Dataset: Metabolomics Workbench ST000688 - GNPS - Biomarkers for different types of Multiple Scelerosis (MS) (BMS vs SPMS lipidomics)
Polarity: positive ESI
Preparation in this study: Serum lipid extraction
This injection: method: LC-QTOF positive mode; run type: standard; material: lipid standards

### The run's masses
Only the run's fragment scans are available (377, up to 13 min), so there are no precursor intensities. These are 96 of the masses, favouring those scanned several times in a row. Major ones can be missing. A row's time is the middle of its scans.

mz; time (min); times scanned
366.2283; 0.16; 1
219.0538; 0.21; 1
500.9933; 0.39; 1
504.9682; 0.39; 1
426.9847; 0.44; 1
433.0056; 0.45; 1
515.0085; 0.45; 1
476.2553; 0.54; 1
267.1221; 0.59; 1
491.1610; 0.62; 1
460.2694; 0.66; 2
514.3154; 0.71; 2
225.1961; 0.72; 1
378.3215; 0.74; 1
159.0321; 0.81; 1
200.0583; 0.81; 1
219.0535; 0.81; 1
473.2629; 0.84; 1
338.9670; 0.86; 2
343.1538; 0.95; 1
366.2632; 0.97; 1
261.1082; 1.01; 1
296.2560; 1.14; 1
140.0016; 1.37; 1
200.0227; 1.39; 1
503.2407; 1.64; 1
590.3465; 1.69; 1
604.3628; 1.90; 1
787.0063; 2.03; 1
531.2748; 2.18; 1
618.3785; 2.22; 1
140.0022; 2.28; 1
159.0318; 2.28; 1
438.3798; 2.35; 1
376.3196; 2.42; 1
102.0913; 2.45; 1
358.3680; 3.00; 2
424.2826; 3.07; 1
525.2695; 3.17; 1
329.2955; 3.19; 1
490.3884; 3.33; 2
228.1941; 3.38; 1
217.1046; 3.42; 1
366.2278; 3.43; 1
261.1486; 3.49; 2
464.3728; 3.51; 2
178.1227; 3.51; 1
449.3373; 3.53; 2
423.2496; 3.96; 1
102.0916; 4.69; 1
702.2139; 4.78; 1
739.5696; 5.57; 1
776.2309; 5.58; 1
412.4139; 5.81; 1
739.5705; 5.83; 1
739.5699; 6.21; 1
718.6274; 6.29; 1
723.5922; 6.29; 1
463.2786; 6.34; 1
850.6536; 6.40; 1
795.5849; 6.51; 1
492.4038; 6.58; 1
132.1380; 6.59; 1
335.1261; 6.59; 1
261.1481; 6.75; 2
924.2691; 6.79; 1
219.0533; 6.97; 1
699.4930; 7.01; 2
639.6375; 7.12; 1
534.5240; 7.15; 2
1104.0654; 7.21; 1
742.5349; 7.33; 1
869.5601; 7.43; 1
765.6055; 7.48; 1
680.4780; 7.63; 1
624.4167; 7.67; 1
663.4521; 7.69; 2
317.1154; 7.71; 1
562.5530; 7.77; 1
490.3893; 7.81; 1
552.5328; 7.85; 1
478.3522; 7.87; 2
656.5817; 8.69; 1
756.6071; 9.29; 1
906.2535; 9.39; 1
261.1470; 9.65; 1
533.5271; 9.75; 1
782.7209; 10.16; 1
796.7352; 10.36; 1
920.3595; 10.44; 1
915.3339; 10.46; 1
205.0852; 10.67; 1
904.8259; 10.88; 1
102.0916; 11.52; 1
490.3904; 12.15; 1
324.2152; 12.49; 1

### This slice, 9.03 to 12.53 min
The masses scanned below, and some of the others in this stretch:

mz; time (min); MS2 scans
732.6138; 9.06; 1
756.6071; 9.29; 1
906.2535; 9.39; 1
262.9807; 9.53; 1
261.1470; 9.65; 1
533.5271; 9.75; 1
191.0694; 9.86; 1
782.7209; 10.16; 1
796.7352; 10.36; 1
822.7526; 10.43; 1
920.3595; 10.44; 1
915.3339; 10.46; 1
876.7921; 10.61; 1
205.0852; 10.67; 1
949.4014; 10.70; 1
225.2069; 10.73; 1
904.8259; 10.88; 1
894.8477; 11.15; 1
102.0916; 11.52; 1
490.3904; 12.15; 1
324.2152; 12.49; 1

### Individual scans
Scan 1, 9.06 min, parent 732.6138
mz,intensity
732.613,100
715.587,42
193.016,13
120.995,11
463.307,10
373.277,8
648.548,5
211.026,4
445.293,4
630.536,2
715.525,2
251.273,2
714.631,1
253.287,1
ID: Mass differences fit NH3 to 715.587. Assigned product ions: 715.587 C42H83O6S+, 193.016 C6H9O5S+, 120.995 C3H5O3S+. Ion C42H86NO6S+, likely [M+NH4]+ of C42H82O6S; structure open. Estimated probability 0.75.
Structure candidates for C42H82O6S [M+NH4]+, most likely first: octadecyl 3-(3-octadecoxy-3-oxopropyl)sulfonylpropanoate, CCCCCCCCCCCCCCCCCCOC(=O)CCS(=O)(=O)CCC(=O)OCCCCCCCCCCCCCCCCCC: 0.36; CC(C)CCCCCCCCCCCCCCCOC(=O)CCS(=O)(=O)CCC(=O)OCCCCCCCCCCCCCCCC(C)C (in silico): 0.06; other: 0.58

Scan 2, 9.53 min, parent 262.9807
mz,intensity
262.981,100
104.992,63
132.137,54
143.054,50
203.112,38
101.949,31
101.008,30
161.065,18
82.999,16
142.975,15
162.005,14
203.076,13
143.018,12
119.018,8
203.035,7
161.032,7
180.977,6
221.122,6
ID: Formula: undetermined. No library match.

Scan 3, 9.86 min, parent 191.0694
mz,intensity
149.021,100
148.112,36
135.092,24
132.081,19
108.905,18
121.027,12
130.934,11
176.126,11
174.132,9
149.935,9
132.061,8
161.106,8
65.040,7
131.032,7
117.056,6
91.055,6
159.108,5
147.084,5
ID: Mass differences fit C3H6 to 149.021. Low-mass fragments fit 91.055 C7H7+. Formula: undetermined. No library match.

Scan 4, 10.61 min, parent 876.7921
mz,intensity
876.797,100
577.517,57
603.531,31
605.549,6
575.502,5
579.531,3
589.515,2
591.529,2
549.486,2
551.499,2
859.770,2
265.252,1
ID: Ion formula probably C55H106NO6+. A better scan would help confirm this. Estimated probability 0.71.

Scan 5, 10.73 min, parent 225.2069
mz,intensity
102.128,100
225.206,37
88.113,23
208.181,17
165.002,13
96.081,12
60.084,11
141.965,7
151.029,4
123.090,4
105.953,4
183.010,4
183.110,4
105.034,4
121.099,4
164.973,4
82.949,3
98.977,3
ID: Mass differences fit NH3 to 208.181. Ion formula probably C12H25N4+. The call may need more than this one scan. Estimated probability 0.76.
Structure candidates for C12H24N4 [M+H]+, most likely first: CC1CC2NC(C)NC3NC(C)CC(N1)C23: 0.10; 5,12-dimethyl-1,4,8,11-tetrazacyclotetradeca-4,11-diene, CC1=NCCNCCC(C)=NCCNCC1: 0.08; CC1CC2NC(C)CC3NC(C)CC(N1)N32: 0.03; other: 0.79

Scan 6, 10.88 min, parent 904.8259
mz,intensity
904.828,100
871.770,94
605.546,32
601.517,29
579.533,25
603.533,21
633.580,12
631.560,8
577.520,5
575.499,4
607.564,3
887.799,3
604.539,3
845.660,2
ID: Ion formula probably C57H110NO6+. This ion alone may not settle the call.

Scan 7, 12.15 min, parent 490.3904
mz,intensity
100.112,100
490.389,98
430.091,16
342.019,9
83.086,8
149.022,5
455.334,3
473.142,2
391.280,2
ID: Assigned product ions: 149.022 C8H5O3+, 100.112 C6H14N+, 83.086 C6H11+. Ion C30H52NO4+, likely [M+H]+ of C30H51NO4; structure open. Estimated probability 0.86.

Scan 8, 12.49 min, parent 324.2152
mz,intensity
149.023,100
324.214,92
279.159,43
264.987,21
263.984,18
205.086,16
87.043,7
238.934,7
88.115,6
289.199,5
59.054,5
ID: Low-mass fragments fit 87.043 C4H7O2+. Ranked ion formulas (unconfirmed): C18H30NO4+ 0.36. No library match.

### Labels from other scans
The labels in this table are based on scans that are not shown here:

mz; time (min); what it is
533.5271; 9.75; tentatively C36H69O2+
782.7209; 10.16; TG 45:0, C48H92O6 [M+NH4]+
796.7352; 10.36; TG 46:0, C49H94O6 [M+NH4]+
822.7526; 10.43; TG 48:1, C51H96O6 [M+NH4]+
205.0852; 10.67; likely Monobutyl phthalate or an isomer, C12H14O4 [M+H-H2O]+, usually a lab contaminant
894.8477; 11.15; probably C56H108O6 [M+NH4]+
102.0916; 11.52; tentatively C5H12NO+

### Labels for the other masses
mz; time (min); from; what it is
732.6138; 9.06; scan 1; probably C42H82O6S [M+NH4]+
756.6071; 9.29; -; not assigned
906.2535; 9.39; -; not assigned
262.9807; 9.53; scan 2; not assigned
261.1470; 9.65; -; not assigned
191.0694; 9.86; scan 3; not assigned
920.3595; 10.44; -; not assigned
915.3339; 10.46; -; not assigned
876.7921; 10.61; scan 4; tentatively C55H106NO6+
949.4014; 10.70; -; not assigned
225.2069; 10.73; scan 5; tentatively C12H25N4+
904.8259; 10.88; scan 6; tentatively C57H110NO6+
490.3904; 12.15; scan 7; probably C30H51NO4 [M+H]+
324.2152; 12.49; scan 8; not assigned